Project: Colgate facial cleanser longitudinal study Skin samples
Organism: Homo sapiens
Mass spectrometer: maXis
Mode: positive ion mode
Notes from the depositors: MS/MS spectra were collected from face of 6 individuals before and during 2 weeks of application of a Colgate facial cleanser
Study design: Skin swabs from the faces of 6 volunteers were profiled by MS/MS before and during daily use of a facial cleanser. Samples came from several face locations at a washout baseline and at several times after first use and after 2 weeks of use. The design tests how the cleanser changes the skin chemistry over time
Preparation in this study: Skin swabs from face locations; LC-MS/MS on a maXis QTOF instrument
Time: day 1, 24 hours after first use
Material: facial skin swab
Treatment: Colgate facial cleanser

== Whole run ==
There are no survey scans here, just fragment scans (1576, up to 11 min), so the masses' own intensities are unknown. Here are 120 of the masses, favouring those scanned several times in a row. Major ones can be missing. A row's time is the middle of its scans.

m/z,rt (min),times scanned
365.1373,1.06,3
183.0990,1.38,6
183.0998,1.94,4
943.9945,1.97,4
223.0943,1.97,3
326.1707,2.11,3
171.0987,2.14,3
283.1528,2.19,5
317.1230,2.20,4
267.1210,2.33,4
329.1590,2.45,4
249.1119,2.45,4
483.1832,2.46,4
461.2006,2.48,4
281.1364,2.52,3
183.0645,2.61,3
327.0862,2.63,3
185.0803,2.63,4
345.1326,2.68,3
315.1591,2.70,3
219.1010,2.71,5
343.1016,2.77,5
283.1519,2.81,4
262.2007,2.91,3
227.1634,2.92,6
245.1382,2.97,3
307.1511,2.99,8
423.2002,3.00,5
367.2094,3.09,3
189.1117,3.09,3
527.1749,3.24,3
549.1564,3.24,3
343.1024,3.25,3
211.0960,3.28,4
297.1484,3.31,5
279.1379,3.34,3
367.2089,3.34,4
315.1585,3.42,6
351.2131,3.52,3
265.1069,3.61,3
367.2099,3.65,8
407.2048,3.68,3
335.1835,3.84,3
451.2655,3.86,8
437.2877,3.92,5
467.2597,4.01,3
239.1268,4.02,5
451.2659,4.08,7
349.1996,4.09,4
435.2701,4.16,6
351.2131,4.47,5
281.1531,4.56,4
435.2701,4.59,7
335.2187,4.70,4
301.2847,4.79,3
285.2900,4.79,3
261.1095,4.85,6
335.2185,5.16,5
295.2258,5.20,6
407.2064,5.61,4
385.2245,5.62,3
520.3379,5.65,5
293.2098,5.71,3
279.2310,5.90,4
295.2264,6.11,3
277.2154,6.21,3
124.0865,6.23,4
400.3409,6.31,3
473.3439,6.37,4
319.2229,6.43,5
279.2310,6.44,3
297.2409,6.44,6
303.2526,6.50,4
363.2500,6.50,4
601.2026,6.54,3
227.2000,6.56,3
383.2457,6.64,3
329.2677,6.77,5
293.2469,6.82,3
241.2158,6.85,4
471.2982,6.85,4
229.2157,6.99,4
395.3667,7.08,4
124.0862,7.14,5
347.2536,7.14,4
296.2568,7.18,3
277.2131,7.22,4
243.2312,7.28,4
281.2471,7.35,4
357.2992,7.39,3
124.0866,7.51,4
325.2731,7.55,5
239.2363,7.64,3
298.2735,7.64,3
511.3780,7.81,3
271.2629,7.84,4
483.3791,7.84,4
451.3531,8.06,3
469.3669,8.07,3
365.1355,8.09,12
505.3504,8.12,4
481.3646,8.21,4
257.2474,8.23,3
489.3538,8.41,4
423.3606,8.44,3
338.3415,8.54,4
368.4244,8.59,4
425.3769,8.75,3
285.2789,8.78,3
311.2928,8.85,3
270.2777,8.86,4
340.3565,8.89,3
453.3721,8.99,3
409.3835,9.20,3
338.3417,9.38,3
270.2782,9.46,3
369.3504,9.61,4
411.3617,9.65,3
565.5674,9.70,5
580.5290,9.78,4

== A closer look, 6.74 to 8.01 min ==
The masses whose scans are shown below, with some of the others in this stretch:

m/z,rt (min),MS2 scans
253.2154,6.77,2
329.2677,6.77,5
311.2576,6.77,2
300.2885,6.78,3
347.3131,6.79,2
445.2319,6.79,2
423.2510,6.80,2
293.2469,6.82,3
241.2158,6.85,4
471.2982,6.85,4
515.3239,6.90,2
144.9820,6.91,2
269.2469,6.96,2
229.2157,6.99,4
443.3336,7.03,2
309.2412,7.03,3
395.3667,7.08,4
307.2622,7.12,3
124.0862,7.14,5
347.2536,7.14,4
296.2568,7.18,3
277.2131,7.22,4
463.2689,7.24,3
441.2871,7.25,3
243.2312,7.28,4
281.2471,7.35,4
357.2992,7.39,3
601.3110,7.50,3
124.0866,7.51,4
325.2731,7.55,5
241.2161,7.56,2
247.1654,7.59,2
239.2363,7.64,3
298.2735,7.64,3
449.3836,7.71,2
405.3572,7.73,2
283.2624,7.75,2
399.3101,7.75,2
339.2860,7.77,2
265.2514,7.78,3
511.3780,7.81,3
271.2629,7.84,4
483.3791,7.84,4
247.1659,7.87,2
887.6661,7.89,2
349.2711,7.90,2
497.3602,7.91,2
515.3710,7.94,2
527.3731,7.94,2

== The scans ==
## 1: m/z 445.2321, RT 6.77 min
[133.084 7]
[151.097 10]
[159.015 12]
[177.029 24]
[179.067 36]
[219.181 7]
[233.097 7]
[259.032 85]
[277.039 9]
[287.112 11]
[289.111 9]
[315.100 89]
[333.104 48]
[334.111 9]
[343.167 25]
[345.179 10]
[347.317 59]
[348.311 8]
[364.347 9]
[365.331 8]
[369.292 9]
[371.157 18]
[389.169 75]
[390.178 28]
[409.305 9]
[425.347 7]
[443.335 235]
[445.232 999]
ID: Tentative composition C20H39NaO7P+.

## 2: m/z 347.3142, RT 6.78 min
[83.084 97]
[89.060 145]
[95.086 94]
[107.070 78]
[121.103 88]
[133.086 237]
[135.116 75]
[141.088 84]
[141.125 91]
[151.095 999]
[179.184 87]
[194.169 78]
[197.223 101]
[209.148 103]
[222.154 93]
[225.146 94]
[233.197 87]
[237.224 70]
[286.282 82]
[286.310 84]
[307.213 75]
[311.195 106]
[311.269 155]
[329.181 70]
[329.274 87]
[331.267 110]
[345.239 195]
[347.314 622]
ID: C20H43O4+; most likely C20H42O4 as [M+H]+. No structure assigned. Much of the strong signal is not assigned to this ion.

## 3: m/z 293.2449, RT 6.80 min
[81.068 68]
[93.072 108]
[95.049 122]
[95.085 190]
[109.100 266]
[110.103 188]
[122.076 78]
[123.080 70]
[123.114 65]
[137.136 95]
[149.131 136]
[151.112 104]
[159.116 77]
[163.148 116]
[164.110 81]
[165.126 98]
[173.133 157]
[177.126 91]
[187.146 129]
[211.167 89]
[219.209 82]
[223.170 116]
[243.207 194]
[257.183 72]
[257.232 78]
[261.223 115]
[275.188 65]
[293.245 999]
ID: Tentative composition C19H33O2+.

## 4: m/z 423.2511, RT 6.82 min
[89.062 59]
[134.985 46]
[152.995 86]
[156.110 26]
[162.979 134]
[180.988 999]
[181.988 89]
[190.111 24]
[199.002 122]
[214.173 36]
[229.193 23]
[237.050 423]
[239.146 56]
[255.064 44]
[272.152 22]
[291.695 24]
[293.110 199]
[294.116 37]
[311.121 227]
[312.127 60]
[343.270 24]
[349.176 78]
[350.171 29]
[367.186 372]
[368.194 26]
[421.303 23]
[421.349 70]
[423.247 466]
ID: Likely dibutyl 2-dibutoxyphosphorylbutanedioate, CCCCOC(=O)CC(C(=O)OCCCC)P(=O)(OCCCC)OCCCC (C20H39O7P, [M+H]+). Confidence 0.75.
Peak formulas, by exact mass: 134.985 = C3H4O4P+; 152.995 = C3H6O5P+; 162.979 = C4H4O5P+; 180.988 = C4H6O6P+; 237.050 = C8H14O6P+; 255.064 = C8H16O7P+; 349.176 = C16H30O6P+; 367.186 = C16H32O7P+; 423.247 = precursor
Possible structures for C20H39O7P [M+H]+ (probability): dibutyl 2-dibutoxyphosphorylbutanedioate, CCCCOC(=O)CC(C(=O)OCCCC)P(=O)(OCCCC)OCCCC 75%; something else 25%

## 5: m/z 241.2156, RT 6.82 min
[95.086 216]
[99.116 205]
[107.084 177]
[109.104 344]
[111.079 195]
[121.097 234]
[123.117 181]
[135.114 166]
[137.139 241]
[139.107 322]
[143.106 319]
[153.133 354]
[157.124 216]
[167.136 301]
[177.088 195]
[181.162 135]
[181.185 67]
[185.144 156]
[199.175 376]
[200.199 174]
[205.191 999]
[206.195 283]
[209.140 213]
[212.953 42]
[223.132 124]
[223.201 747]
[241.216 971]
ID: C15H29O2+; most likely C15H28O2 as [M+H]+. No structure assigned.

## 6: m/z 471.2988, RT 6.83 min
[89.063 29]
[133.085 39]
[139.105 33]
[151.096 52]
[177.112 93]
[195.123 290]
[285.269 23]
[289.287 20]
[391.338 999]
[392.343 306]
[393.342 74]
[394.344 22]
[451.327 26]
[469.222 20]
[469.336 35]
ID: [M+H]+ of C22H46O8S; a weak lead is CCCCCCCCCCCCCCOCCOCCOCCOCCOS(=O)(=O)O or something close to it. Confidence 0.70. Likely class: Organic sulfuric acids and derivatives.
Peak formulas, by exact mass: 151.096 = C6H15O4+; 177.112 = C8H17O4+; 195.123 = C8H19O5+; 391.338 = C22H47O5+

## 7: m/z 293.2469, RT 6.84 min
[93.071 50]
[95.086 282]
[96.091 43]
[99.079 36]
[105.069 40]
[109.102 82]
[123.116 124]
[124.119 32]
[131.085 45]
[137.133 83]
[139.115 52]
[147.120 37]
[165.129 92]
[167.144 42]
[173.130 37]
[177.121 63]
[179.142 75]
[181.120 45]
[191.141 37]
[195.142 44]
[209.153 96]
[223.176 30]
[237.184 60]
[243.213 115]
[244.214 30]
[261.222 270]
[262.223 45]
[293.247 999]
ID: Tentatively the lipid FA 18:3 methyl ester (C19H32O2, [M+H]+). Confidence 0.51.
Peak formulas, by exact mass: 95.086 = C7H11+; 105.069 = C8H9+; 109.102 = C8H13+; 123.116 = C9H15+; 131.085 = C10H11+; 137.133 = C10H17+; 179.142 = C12H19O+; 209.153 = C13H21O2+; 237.184 = C15H25O2+; 261.222 = C18H29O+; 293.247 = precursor

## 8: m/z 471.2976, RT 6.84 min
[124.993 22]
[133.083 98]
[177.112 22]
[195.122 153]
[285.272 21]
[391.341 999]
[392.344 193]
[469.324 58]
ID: Tentative composition C22H47O8S+. This ion alone may not settle the call. Confidence 0.79.
Peak formulas, by exact mass: 195.122 = C8H19O5+; 391.341 = C22H47O5+

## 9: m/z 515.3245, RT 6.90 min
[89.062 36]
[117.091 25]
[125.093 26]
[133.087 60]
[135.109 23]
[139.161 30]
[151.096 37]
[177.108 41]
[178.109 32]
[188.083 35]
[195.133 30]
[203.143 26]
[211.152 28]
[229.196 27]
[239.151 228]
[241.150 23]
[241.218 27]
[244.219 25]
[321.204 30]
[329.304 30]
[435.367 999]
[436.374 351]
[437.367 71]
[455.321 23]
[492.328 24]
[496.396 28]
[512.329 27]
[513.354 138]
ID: Tentative composition C24H51O9S+. This scan alone may not settle the call. Confidence 0.73.
Peak formulas, by exact mass: 133.087 = C6H13O3+; 435.367 = C24H51O6+
Possible structures for C24H50O9S [M+H]+ (probability): CCCCCCCCCCCCCCOCCOCCOCCOCCOCCOS(=O)(=O)O 24%; something else 76%

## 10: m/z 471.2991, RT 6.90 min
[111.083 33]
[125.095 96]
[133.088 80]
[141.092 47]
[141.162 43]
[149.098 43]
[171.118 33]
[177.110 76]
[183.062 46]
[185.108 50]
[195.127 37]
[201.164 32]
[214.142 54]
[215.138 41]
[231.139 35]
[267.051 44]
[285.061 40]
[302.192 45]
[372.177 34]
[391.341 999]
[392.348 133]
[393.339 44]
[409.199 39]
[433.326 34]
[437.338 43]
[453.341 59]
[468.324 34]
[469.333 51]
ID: [M+H]+ of C22H46O8S; a weak lead is CCCCCCCCCCCCCCOCCOCCOCCOCCOS(=O)(=O)O or something close to it. Confidence 0.65. Likely class: Organic sulfuric acids and derivatives. This scan alone may not settle the call.
Peak formulas, by exact mass: 125.095 = C8H13O+; 141.092 = C8H13O2+; 141.162 = C10H21+; 149.098 = C7H17OS+; 391.341 = C22H47O5+

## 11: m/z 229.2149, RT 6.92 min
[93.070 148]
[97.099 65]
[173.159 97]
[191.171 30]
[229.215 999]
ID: Tentative composition C14H29O2+.

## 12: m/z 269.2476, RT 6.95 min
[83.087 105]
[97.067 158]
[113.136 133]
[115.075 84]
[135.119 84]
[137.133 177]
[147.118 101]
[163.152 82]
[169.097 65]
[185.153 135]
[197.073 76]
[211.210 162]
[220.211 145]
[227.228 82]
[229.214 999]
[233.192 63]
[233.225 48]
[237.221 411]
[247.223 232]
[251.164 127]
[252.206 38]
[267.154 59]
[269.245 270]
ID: C17H33O2+; most likely C17H32O2 as [M+H]+. No structure assigned. Confidence 0.72.
Peak formulas, by exact mass: 115.075 = C6H11O2+; 137.133 = C10H17+; 185.153 = C11H21O2+; 229.214 = C14H29O2+; 233.225 = C17H29+; 237.221 = C16H29O+; 269.245 = precursor
Possible structures for C17H32O2 [M+H]+ (probability): cyclopropyl tetradecanoate, CCCCCCCCCCCCCC(=O)OC1CC1 17%; prop-1-en-2-yl tetradecanoate, C=C(C)OC(=O)CCCCCCCCCCCCC 8%; something else 75%

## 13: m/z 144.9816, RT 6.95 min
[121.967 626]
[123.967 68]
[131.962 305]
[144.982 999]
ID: Likely inorganic or metal-containing ion. Confidence 0.80.

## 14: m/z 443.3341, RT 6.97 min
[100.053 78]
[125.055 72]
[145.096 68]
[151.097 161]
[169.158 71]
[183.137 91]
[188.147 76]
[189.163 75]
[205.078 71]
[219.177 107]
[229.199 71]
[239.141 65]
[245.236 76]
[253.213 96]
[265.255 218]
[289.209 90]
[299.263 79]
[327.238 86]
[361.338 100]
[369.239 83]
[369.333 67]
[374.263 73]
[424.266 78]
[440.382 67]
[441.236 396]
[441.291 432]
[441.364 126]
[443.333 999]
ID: Tentative composition C23H48NaO6+. This ion alone may not settle the call.

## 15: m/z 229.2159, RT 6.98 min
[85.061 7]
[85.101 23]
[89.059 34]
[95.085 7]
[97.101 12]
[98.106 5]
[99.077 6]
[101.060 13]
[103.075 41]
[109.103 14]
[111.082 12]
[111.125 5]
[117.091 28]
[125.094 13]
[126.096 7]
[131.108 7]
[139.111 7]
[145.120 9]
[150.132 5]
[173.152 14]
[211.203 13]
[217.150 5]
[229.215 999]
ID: C14H29O2+; most likely C14H28O2 as [M+H]+. No structure assigned. Confidence 0.93. Likely class: Fatty Acyls. This scan alone may not settle the call.
Peak formulas, by exact mass: 85.101 = C6H13+; 95.085 = C7H11+; 97.101 = C7H13+; 101.060 = C5H9O2+; 103.075 = C5H11O2+; 117.091 = C6H13O2+; 131.108 = C7H15O2+; 229.215 = precursor

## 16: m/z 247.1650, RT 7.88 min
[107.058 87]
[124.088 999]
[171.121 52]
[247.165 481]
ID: Composition C12H19N6+; not identified further. This scan alone may not settle the call.

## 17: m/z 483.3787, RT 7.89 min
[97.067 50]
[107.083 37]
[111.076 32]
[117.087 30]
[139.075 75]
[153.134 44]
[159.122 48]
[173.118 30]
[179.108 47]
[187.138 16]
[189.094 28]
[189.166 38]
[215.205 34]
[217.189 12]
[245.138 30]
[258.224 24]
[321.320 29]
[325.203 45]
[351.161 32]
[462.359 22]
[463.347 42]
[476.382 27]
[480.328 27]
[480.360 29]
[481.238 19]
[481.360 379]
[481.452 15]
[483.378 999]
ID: Tentative composition C30H52NaO3+. This scan alone may not settle the call.

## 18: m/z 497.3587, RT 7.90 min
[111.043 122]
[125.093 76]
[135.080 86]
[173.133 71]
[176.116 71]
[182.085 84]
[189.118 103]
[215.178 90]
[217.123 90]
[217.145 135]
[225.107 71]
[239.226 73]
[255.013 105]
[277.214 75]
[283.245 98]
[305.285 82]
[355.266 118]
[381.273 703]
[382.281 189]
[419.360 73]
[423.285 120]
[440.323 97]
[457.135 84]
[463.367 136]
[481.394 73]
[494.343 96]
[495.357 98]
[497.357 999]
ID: C30H50NaO4+; most likely C30H50O4 as [M+Na]+. No structure assigned. This scan alone may not settle the call. Confidence 0.88.
Peak formulas, by exact mass: 125.093 = C6H14NaO+; 135.080 = C9H11O+; 173.133 = C13H17+; 217.123 = C14H17O2+; 305.285 = C21H37O+; 381.273 = C24H38NaO2+; 423.285 = C26H40NaO3+; 497.357 = precursor

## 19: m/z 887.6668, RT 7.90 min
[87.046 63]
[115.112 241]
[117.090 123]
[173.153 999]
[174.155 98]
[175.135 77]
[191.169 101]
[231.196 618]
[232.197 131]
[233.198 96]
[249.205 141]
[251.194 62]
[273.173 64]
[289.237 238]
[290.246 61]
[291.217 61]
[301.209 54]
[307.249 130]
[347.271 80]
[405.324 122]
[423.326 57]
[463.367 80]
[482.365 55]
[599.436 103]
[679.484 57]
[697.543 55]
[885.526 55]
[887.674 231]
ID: Tentative composition C46H95O15+. Confidence 0.64. Likely class: Organooxygen compounds.
Peak formulas, by exact mass: 115.112 = C7H15O+; 117.090 = C6H13O2+; 173.153 = C10H21O2+; 231.196 = C13H27O3+; 249.205 = C13H29O4+; 289.237 = C16H33O4+; 291.217 = C15H31O5+; 307.249 = C16H35O5+; 347.271 = C26H35+; 423.326 = C29H43O2+; 599.436 = C30H63O11+; 697.543 = C37H77O11+; 887.674 = precursor
Possible structures for C46H94O15 [M+H]+ (probability): CCCCOCC(C)OCC(C)OCC(C)OCC(C)OCC(C)OCC(C)OCC(C)OCC(C)OCC(C)OCC(C)OCC(C)OCC(C)OCC(C)OCC(C)O 37%; CCCCOC(C)COC(C)COC(C)COC(C)COC(C)COC(C)COC(C)COC(C)COC(C)COC(C)COC(C)COC(C)COC(C)COC(C)CO 14%; something else 49%

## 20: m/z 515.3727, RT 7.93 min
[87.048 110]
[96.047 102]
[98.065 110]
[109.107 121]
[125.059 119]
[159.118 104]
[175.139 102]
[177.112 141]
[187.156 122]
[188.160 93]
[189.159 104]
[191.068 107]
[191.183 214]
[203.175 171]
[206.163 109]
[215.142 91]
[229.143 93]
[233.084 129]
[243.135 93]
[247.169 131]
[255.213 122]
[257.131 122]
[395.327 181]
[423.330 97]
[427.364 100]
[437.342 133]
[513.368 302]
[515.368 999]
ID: Tentative composition C32H51O5+. This scan alone may not settle the call.

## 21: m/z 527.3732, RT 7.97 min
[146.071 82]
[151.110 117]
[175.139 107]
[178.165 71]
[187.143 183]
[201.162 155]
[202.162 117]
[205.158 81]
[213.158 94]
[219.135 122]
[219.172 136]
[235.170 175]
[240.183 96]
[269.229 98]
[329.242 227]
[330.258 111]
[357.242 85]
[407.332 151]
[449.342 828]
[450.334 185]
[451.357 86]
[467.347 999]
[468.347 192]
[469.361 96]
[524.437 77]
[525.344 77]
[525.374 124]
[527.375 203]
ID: Tentative composition C33H51O5+. This scan alone may not settle the call. Much of the strong signal is not assigned to this ion.

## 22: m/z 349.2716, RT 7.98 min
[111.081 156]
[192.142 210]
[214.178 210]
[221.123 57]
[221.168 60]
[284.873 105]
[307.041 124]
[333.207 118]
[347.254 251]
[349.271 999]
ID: Tentative composition C22H37O3+. This scan alone may not settle the call.

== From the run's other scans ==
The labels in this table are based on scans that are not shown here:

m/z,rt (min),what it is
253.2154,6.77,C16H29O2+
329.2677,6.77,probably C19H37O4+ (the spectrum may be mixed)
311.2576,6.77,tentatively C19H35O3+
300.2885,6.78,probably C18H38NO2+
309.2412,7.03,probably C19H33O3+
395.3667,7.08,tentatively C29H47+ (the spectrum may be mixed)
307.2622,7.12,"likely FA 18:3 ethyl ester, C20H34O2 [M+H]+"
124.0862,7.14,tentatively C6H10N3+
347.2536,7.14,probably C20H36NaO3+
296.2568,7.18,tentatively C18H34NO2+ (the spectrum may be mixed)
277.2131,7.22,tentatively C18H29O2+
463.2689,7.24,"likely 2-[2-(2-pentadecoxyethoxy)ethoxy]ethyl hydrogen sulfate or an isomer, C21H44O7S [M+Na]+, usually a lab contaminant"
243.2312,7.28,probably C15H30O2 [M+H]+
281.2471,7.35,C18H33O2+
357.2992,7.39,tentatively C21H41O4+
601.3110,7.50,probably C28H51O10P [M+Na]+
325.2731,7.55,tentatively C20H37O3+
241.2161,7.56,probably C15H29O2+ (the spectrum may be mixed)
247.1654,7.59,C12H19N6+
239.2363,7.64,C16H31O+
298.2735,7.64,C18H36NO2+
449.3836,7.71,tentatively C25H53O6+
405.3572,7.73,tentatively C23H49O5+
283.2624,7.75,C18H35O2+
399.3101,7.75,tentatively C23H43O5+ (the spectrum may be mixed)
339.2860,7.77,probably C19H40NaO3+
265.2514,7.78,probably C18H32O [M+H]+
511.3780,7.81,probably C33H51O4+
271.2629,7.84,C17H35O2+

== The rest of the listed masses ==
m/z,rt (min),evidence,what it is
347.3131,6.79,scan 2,probably C20H42O4 [M+H]+ (the spectrum may be mixed)
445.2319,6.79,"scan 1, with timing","probably [M+Na]+ of the molecule that gives 423.2510 (likely dibutyl 2-dibutoxyphosphorylbutanedioate), usually a lab contaminant"
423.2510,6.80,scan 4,"likely dibutyl 2-dibutoxyphosphorylbutanedioate, C20H39O7P [M+H]+, usually a lab contaminant"
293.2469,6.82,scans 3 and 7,"tentatively FA 18:3 methyl ester, C19H32O2 [M+H]+"
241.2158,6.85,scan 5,probably C15H28O2 [M+H]+
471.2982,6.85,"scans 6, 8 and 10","tentatively CCCCCCCCCCCCCCOCCOCCOCCOCCOS(=O)(=O)O or an isomer, C22H46O8S [M+H]+, usually a lab contaminant"
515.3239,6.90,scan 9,tentatively C24H51O9S+
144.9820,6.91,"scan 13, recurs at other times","probably an inorganic or metal-containing ion (perhaps background, or a peak's tail)"
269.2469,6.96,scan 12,probably C17H32O2 [M+H]+
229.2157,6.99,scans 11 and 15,probably C14H28O2 [M+H]+
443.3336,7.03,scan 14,tentatively C23H48NaO6+
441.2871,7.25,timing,"probably [M+H]+ of the molecule that gives 463.2689 (C21H44O7S), usually a lab contaminant"
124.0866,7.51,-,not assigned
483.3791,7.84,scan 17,tentatively C30H52NaO3+
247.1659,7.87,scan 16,probably C12H19N6+
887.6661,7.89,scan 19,tentatively C46H95O15+
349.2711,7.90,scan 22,tentatively C22H37O3+
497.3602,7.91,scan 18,probably C30H50O4 [M+Na]+
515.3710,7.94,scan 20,tentatively C32H51O5+
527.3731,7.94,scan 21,tentatively C33H51O5+ (the spectrum may be mixed)

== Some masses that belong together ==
- At 6.80 min, 2 masses probably come from one molecule, likely dibutyl 2-dibutoxyphosphorylbutanedioate (C20H39O7P), usually a lab contaminant: 423.2510 [M+H]+ and 445.2319 [M+Na]+.
- At 7.24 min, 2 masses probably come from one molecule, likely 2-[2-(2-pentadecoxyethoxy)ethoxy]ethyl hydrogen sulfate or an isomer (C21H44O7S), usually a lab contaminant: 463.2689 [M+Na]+ and 441.2871 [M+H]+.